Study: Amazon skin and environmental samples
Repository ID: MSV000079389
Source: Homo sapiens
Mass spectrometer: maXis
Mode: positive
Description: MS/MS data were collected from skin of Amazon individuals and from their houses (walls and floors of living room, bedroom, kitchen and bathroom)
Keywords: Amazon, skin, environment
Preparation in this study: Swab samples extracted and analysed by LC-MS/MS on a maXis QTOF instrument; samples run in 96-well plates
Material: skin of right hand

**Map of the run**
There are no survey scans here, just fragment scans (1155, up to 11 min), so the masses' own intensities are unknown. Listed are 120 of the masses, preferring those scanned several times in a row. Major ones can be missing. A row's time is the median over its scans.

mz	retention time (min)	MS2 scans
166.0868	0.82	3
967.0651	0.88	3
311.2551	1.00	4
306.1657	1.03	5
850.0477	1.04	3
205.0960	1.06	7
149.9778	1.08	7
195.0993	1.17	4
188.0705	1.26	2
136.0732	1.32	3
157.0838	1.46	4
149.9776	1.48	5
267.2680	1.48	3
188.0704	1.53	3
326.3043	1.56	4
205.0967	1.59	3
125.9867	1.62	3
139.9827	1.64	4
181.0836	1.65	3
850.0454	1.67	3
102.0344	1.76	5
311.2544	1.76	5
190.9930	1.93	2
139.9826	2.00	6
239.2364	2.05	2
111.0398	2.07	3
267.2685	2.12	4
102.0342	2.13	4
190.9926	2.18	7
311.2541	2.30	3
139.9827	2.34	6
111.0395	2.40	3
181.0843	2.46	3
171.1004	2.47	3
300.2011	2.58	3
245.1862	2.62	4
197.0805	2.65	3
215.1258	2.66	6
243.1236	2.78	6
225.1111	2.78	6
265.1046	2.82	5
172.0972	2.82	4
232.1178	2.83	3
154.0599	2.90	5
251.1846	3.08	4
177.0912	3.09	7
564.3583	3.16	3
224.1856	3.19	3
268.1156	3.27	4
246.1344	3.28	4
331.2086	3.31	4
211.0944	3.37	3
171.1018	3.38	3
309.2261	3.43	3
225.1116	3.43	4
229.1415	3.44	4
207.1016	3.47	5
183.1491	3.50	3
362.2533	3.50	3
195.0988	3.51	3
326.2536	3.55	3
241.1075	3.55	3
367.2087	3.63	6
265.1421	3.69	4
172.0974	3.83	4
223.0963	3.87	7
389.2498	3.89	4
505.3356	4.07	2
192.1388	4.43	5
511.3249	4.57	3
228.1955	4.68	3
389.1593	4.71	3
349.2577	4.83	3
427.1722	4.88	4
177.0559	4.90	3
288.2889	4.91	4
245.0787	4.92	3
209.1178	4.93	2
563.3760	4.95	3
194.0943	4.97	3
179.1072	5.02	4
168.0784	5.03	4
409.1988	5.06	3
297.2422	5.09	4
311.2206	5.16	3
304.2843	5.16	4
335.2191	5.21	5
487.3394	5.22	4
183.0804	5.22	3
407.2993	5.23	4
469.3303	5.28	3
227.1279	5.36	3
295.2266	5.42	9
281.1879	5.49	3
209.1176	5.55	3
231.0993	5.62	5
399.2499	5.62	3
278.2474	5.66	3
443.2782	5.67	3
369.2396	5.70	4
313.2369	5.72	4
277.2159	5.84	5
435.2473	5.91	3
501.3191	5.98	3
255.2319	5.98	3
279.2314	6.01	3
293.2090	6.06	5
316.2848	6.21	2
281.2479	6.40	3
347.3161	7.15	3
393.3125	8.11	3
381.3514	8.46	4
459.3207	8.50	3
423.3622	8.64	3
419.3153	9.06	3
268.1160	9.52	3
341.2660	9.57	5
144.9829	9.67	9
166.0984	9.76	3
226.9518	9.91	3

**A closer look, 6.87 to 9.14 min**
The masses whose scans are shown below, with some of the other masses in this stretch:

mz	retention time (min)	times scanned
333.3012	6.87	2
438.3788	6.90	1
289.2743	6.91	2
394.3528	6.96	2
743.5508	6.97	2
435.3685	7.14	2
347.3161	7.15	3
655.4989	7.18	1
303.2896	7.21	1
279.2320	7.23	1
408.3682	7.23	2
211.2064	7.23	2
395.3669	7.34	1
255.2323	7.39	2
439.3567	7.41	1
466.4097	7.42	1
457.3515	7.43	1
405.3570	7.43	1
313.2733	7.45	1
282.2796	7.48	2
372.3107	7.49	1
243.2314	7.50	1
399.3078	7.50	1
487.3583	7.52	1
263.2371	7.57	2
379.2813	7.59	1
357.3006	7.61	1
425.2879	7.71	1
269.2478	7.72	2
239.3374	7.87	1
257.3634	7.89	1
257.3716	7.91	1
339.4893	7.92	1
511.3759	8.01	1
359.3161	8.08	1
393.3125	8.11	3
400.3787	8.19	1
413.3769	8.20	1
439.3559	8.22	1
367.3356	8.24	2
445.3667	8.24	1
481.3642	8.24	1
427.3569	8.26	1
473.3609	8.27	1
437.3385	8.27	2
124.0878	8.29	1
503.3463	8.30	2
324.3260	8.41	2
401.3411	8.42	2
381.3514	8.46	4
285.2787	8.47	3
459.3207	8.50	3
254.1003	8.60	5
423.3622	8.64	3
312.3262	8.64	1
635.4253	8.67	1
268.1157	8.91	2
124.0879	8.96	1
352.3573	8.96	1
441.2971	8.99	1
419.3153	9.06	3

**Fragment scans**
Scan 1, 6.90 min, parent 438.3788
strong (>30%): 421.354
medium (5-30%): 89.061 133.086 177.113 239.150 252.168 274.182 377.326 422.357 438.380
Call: Ion C23H52NO6+, likely [M+NH4]+ of C23H48O6; structure open. Class: Organooxygen compounds.
Annotated peaks: 239.150 = C10H23O6+; 377.326 = C21H45O5+ (C2H7NO lost); 421.354 = C23H49O6+ (NH3 lost); 438.380 = precursor
Chance of each structure for C23H48O6 [M+NH4]+: 2-[2-[2-[2-(2-tridecoxyethoxy)ethoxy]ethoxy]ethoxy]ethanol, CCCCCCCCCCCCCOCCOCCOCCOCCOCCO, p=37%; CCCCCCCCCCC(C)COCCOCCOCCOCCOCCO (in silico), p=3%; other, p=60%

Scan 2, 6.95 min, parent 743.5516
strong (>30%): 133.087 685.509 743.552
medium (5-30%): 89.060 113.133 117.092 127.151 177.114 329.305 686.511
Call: Ion C38H79O13+, likely [M+H]+ of C38H78O13; structure open.

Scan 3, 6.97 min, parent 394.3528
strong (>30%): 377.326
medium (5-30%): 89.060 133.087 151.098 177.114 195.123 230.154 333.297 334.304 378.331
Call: Best ion formula, uncertain: C21H48NO5+. This spectrum alone may not be enough to confirm it.
Annotated peaks: 195.123 = C8H19O5+; 377.326 = C21H45O5+ (NH3 lost)

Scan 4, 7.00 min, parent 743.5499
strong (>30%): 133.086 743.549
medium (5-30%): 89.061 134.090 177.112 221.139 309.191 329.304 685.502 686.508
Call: Ion C38H79O13+, likely [M+H]+ of C38H78O13; structure open. Class: Organooxygen compounds.
Annotated peaks: 89.061 = C4H9O2+; 133.086 = C6H13O3+; 177.112 = C8H17O4+; 221.139 = C10H21O5+; 309.191 = C14H29O7+; 329.304 = C20H41O3+; 743.549 = precursor
Chance of each structure for C38H78O13 [M+H]+: CCCCCCCCCCCCCCOCCOCCOCCOCCOCCOCCOCCOCCOCCOCCOCCOCCO, p=26%; other, p=74%

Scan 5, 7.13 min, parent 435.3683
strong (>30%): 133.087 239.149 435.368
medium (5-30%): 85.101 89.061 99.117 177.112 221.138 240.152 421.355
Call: Tentatively CCCCCCCCCCCCCCOCCOCCOCCOCCOCCO or a related isomer (C24H50O6, [M+H]+). Class: Organooxygen compounds.
Annotated peaks: 85.101 = C6H13+; 99.117 = C7H15+; 239.149 = C10H23O6+; 421.355 = C23H49O6+ (CH2 lost); 435.368 = precursor
Chance of each structure for C24H50O6 [M+H]+: CCCCCCCCCCCCCCOCCOCCOCCOCCOCCO, p=28%; other, p=72%

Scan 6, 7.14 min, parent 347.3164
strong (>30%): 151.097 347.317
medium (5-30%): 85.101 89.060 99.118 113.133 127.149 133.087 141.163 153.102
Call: Tentatively 2-[2-(2-tetradecoxyethoxy)ethoxy]ethanol, CCCCCCCCCCCCCCOCCOCCOCCO or a related isomer (C20H42O4, [M+H]+). Class: Organooxygen compounds.
Annotated peaks: 85.101 = C6H13+; 113.133 = C8H17+; 127.149 = C9H19+; 141.163 = C10H21+; 151.097 = C6H15O4+; 347.317 = precursor

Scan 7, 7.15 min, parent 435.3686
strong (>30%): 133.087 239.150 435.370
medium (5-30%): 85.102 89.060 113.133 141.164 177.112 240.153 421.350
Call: Tentatively CCCCCCCCCCCCCCOCCOCCOCCOCCOCCO or a related isomer (C24H50O6, [M+H]+). Class: Organooxygen compounds.
Annotated peaks: 85.102 = C6H13+; 113.133 = C8H17+; 141.164 = C10H21+; 239.150 = C10H23O6+; 421.350 = C23H49O6+ (CH2 lost); 435.370 = precursor
Chance of each structure for C24H50O6 [M+H]+: CCCCCCCCCCCCCCOCCOCCOCCOCCOCCO, p=28%; other, p=72%

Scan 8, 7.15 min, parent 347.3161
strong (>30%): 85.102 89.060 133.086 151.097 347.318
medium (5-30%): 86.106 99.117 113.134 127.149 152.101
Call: Tentatively 2-[2-(2-tetradecoxyethoxy)ethoxy]ethanol, CCCCCCCCCCCCCCOCCOCCOCCO or a related isomer (C20H42O4, [M+H]+). Class: Organooxygen compounds.
Annotated peaks: 85.102 = C6H13+; 99.117 = C7H15+; 127.149 = C9H19+; 151.097 = C6H15O4+; 347.318 = precursor
Chance of each structure for C20H42O4 [M+H]+: 2-[2-(2-tetradecoxyethoxy)ethoxy]ethanol, CCCCCCCCCCCCCCOCCOCCOCCO, p=40%; other, p=60%

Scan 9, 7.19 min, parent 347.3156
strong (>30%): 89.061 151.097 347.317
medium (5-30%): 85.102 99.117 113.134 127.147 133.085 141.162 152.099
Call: Ion C20H43O4+, likely [M+H]+ of C20H42O4; structure open. Class: Organooxygen compounds.
Annotated peaks: 85.102 = C6H13+; 99.117 = C7H15+; 127.147 = C9H19+; 151.097 = C6H15O4+; 347.317 = precursor
Chance of each structure for C20H42O4 [M+H]+: 2-[2-(2-tetradecoxyethoxy)ethoxy]ethanol, CCCCCCCCCCCCCCOCCOCCOCCO, p=45%; 1-[2-[2-(2-hexoxyethoxy)ethoxy]ethoxy]octane, CCCCCCCCOCCOCCOCCOCCCCCC, p=5%; 2-[2-(2-tetradecan-5-yloxyethoxy)ethoxy]ethanol, CCCCCCCCCC(CCCC)OCCOCCOCCO, p=3%; other, p=47%

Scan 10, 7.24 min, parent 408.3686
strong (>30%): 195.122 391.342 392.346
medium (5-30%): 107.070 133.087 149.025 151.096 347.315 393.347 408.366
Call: Tentatively 2-[2-[2-(2-tetradecoxyethoxy)ethoxy]ethoxy]ethanol, CCCCCCCCCCCCCCOCCOCCOCCOCCO or a related isomer (C22H46O5, [M+NH4]+). Class: Organooxygen compounds.
Annotated peaks: 107.070 = C4H11O3+; 151.096 = C6H15O4+; 195.122 = C8H19O5+; 347.315 = C20H43O4+ (C2H7NO lost); 391.342 = C22H47O5+ (NH3 lost); 408.366 = precursor

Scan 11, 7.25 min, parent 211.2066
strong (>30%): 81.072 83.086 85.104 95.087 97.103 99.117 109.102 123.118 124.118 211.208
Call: Best ion formula, uncertain: C14H27O+. Some main peaks are unassigned, so the spectrum may be mixed.

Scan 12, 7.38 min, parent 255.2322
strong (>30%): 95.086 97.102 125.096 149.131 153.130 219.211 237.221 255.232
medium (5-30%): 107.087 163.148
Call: Composition C16H31O2+; not identified further.
Annotated peaks: 95.086 = C7H11+; 97.102 = C7H13+; 125.096 = C8H13O+; 219.211 = C16H27+ (2 H2O lost); 237.221 = C16H29O+ (H2O lost); 255.232 = precursor

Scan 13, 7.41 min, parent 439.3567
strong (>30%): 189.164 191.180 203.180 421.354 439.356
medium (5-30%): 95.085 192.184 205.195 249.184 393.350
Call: Composition C30H47O2+; not identified further.

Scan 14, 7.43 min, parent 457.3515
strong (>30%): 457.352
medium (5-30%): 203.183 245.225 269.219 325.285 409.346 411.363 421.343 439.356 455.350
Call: Losses from the precursor: CH4S to 409.346.

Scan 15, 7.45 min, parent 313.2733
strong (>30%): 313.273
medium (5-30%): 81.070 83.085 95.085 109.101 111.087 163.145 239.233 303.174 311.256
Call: Best ion formula, uncertain: C19H37O3+.

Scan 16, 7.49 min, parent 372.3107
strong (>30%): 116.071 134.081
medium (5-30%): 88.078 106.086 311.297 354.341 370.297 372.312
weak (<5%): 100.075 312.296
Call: Composition C21H42NO4+; not identified further.
Annotated peaks: 100.075 = C5H10NO+; 106.086 = C4H12NO2+; 116.071 = C5H10NO2+; 134.081 = C5H12NO3+; 372.312 = precursor

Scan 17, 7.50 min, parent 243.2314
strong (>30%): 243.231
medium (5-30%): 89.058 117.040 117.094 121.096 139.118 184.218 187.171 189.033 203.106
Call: Ion C15H31O2+, likely [M+H]+ of C15H30O2; structure open.

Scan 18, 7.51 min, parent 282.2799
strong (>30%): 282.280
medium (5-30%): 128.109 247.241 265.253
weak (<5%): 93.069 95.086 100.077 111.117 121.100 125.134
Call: A weak lead: FA 18:1 amide, C18H35NO, [M+H]+.
Annotated peaks: 93.069 = C7H9+; 95.086 = C7H11+; 100.077 = C5H10NO+; 111.117 = C8H15+; 121.100 = C9H13+; 247.241 = C18H31+ (H2O + NH3 lost); 265.253 = C18H33O+ (NH3 lost); 282.280 = precursor

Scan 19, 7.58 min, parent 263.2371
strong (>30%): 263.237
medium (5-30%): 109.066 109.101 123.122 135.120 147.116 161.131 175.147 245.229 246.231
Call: Composition C18H31O+; not identified further.

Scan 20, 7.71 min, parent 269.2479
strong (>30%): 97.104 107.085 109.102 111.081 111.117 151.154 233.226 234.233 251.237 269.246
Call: Composition C17H33O2+; not identified further. Some main peaks are unassigned, so the spectrum may be mixed.

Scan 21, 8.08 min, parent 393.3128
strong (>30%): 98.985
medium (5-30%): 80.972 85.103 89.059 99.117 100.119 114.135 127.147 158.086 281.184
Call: Ion C21H46O4P+, likely [M+H]+ of C21H45O4P; structure open. Class: Organic phosphoric acids and derivatives.
Annotated peaks: 98.985 = H4O4P+; 99.117 = C7H15+; 127.147 = C9H19+
Chance of each structure for C21H45O4P [M+H]+: triheptyl phosphate, CCCCCCCOP(=O)(OCCCCCCC)OCCCCCCC, p=20%; other, p=80%

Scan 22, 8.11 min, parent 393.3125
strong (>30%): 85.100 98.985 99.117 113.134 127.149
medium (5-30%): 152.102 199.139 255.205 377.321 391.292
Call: Best ion formula, uncertain: C21H46O4P+. This scan alone may not settle the call. Some main peaks are unassigned, so the spectrum may be mixed.

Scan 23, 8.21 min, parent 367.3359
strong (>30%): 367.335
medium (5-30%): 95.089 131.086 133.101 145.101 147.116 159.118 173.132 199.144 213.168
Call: Composition C27H43+; not identified further.

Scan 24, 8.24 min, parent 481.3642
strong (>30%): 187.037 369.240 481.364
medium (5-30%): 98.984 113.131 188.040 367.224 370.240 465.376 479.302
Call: Tentative formulas, best first: C25H54O6P+, score 0.26. Small ions: 113.131 C8H17+.

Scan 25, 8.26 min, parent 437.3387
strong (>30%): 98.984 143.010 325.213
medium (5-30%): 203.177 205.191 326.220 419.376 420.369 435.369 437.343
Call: Best ion formula, uncertain: C30H45O2+. This scan alone may not settle the call. Some main peaks are unassigned, so the spectrum may be mixed.

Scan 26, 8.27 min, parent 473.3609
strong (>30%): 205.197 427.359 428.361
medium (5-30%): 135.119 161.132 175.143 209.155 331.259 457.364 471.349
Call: Small ions: 161.132 C12H17+.

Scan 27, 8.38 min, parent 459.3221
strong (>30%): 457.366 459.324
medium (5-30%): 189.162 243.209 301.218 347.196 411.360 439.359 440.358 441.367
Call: Not annotated.

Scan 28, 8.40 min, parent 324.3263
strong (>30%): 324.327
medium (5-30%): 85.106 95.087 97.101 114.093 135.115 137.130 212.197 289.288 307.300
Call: Best ion formula, uncertain: C21H42NO+.

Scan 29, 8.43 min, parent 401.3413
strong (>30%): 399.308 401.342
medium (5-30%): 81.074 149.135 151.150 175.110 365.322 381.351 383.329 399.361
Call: Composition C27H45O2+; not identified further.

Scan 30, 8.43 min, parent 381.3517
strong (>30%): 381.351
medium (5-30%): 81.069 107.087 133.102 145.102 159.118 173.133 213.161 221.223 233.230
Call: Best ion formula, uncertain: C28H45+.

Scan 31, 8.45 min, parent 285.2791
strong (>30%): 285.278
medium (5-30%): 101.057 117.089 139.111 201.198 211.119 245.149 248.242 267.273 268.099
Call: Composition C18H37O2+; not identified further.

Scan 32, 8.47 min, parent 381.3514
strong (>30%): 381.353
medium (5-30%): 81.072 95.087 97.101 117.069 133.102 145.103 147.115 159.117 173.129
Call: Best ion formula, uncertain: C28H45+.

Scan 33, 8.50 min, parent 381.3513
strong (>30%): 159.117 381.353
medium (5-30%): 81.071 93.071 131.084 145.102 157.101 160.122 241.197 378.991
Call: Best ion formula, uncertain: C28H45+. This scan alone may not settle the call. Some main peaks are unassigned, so the spectrum may be mixed.

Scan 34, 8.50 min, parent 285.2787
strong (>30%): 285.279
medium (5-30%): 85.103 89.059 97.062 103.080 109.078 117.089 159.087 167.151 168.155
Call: Best ion formula, uncertain: C18H37O2+. Some main peaks are unassigned, so the spectrum may be mixed.

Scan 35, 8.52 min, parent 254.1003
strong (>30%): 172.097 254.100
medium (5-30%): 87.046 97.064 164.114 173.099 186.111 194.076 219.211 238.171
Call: Tentatively 2-[acetyl(2-acetyloxyethyl)amino]ethyl acetate, CC(=O)OCCN(CCOC(C)=O)C(C)=O (C10H17NO5, [M+Na]+). Class: Carboxylic acids and derivatives. This scan alone may not settle the call.
Annotated peaks: 97.064 = C6H9O+; 172.097 = C8H14NO3+ (C2H3NaO2 lost); 254.100 = precursor
Chance of each structure for C10H17NO5 [M+Na]+: 2-[acetyl(2-acetyloxyethyl)amino]ethyl acetate, CC(=O)OCCN(CCOC(C)=O)C(C)=O, p=55%; other, p=45%

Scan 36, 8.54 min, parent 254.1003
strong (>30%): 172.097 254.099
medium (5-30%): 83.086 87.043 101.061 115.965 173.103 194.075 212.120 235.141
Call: Tentatively 2-[acetyl(2-acetyloxyethyl)amino]ethyl acetate, CC(=O)OCCN(CCOC(C)=O)C(C)=O (C10H17NO5, [M+Na]+). Class: Carboxylic acids and derivatives. This scan alone may not settle the call.
Annotated peaks: 83.086 = C6H11+; 87.043 = C4H7O2+; 172.097 = C8H14NO3+ (C2H3NaO2 lost); 254.099 = precursor
Chance of each structure for C10H17NO5 [M+Na]+: 2-[acetyl(2-acetyloxyethyl)amino]ethyl acetate, CC(=O)OCCN(CCOC(C)=O)C(C)=O, p=54%; other, p=46%

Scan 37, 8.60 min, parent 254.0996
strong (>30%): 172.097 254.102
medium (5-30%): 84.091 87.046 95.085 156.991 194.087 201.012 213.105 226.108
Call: Composition C10H17NNaO5+; not identified further. This scan alone may not settle the call.

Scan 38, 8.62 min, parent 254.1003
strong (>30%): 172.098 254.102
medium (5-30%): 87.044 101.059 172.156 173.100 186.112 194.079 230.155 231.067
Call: Composition C10H17NNaO5+; not identified further. This scan alone may not settle the call.

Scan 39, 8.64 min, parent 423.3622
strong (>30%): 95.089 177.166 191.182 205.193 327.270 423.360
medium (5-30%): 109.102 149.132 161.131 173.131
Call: Best ion formula, uncertain: C30H47O+. Some main peaks are unassigned, so the spectrum may be mixed.

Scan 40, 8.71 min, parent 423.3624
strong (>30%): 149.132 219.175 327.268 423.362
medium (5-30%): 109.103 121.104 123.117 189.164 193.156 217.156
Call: Best ion formula, uncertain: C30H47O+.

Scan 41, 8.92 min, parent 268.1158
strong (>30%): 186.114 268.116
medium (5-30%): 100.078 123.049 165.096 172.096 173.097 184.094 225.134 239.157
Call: Best ion formula, uncertain: C11H19NNaO5+.
Annotated peaks: 172.096 = C8H14NO3+ (C3H5NaO2 lost); 184.094 = C7H15NNaO3+ (C4H4O2 lost); 186.114 = C9H16NO3+ (C2H3NaO2 lost); 268.116 = precursor
Chance of each structure for C11H19NO5 [M+Na]+: CC(=O)OCCCN(CCOC(C)=O)C(C)=O (in silico), p=11%; other, p=89%

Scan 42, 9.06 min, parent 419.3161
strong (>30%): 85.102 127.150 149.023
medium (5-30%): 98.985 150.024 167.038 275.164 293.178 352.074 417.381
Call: Composition C26H43O4+; not identified further.

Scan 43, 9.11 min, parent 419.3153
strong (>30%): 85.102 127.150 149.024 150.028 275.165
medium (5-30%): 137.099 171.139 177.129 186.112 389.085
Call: Ion C26H43O4+, likely [M+H]+ of C26H42O4; structure open. Some main peaks are unassigned, so the spectrum may be mixed.

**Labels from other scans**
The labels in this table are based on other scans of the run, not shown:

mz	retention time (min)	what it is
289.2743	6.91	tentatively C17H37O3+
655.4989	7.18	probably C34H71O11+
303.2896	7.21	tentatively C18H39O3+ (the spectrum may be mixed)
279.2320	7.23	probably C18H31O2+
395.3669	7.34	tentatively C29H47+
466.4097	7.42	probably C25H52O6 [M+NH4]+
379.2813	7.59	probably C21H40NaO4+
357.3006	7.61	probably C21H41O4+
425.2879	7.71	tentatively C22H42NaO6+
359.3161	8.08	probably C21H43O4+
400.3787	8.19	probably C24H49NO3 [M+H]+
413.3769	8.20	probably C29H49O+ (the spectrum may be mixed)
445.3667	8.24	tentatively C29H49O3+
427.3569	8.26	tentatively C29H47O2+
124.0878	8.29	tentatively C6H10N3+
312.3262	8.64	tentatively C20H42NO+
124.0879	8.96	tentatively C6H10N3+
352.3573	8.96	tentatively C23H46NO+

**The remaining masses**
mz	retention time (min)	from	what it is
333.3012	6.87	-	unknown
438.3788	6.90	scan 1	probably C23H48O6 [M+NH4]+
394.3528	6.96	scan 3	tentatively C21H48NO5+
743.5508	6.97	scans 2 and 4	probably C38H78O13 [M+H]+
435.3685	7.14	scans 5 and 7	tentatively CCCCCCCCCCCCCCOCCOCCOCCOCCOCCO or an isomer, C24H50O6 [M+H]+, usually a lab contaminant
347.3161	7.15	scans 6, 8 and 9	tentatively 2-[2-(2-tetradecoxyethoxy)ethoxy]ethanol or an isomer, C20H42O4 [M+H]+, usually a lab contaminant
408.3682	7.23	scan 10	tentatively 2-[2-[2-(2-tetradecoxyethoxy)ethoxy]ethoxy]ethanol or an isomer, C22H46O5 [M+NH4]+, usually a lab contaminant
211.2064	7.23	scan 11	tentatively C14H27O+ (the spectrum may be mixed)
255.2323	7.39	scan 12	C16H31O2+
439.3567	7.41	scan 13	probably C30H47O2+
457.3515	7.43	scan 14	unknown
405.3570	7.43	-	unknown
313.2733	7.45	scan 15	tentatively C19H37O3+
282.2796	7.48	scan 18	tentatively FA 18:1 amide, C18H35NO [M+H]+, usually a lab contaminant
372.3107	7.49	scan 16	C21H42NO4+
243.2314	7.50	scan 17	probably C15H30O2 [M+H]+
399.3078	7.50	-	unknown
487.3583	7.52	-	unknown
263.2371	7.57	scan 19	probably C18H31O+
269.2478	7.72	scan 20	probably C17H33O2+ (the spectrum may be mixed)
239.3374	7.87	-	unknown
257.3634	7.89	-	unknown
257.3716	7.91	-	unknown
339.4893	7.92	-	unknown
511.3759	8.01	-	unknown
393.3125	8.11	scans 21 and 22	probably C21H45O4P [M+H]+
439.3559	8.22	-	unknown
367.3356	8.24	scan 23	probably C27H43+
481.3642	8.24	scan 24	unknown
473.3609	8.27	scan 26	unknown
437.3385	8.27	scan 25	tentatively C30H45O2+ (the spectrum may be mixed)
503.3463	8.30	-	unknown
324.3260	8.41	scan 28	tentatively C21H42NO+
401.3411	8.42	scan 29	probably C27H45O2+
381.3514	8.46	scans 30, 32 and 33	tentatively C28H45+
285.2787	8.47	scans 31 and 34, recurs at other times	probably C18H37O2+ (perhaps background, or a peak's tail)
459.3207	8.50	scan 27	unknown
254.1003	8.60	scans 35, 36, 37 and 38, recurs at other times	tentatively 2-[acetyl(2-acetyloxyethyl)amino]ethyl acetate, C10H17NO5 [M+Na]+, usually a lab contaminant (perhaps background, or a peak's tail)
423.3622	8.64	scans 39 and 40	tentatively C30H47O+ (the spectrum may be mixed)
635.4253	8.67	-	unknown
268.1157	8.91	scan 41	tentatively C11H19NNaO5+
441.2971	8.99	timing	probably [M+Na]+ of the molecule that gives 419.3153 (C26H42O4)
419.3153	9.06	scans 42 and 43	probably C26H42O4 [M+H]+ (the spectrum may be mixed)

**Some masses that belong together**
- At 9.06 min, 2 masses probably come from one molecule, C26H42O4: 419.3153 [M+H]+ and 441.2971 [M+Na]+.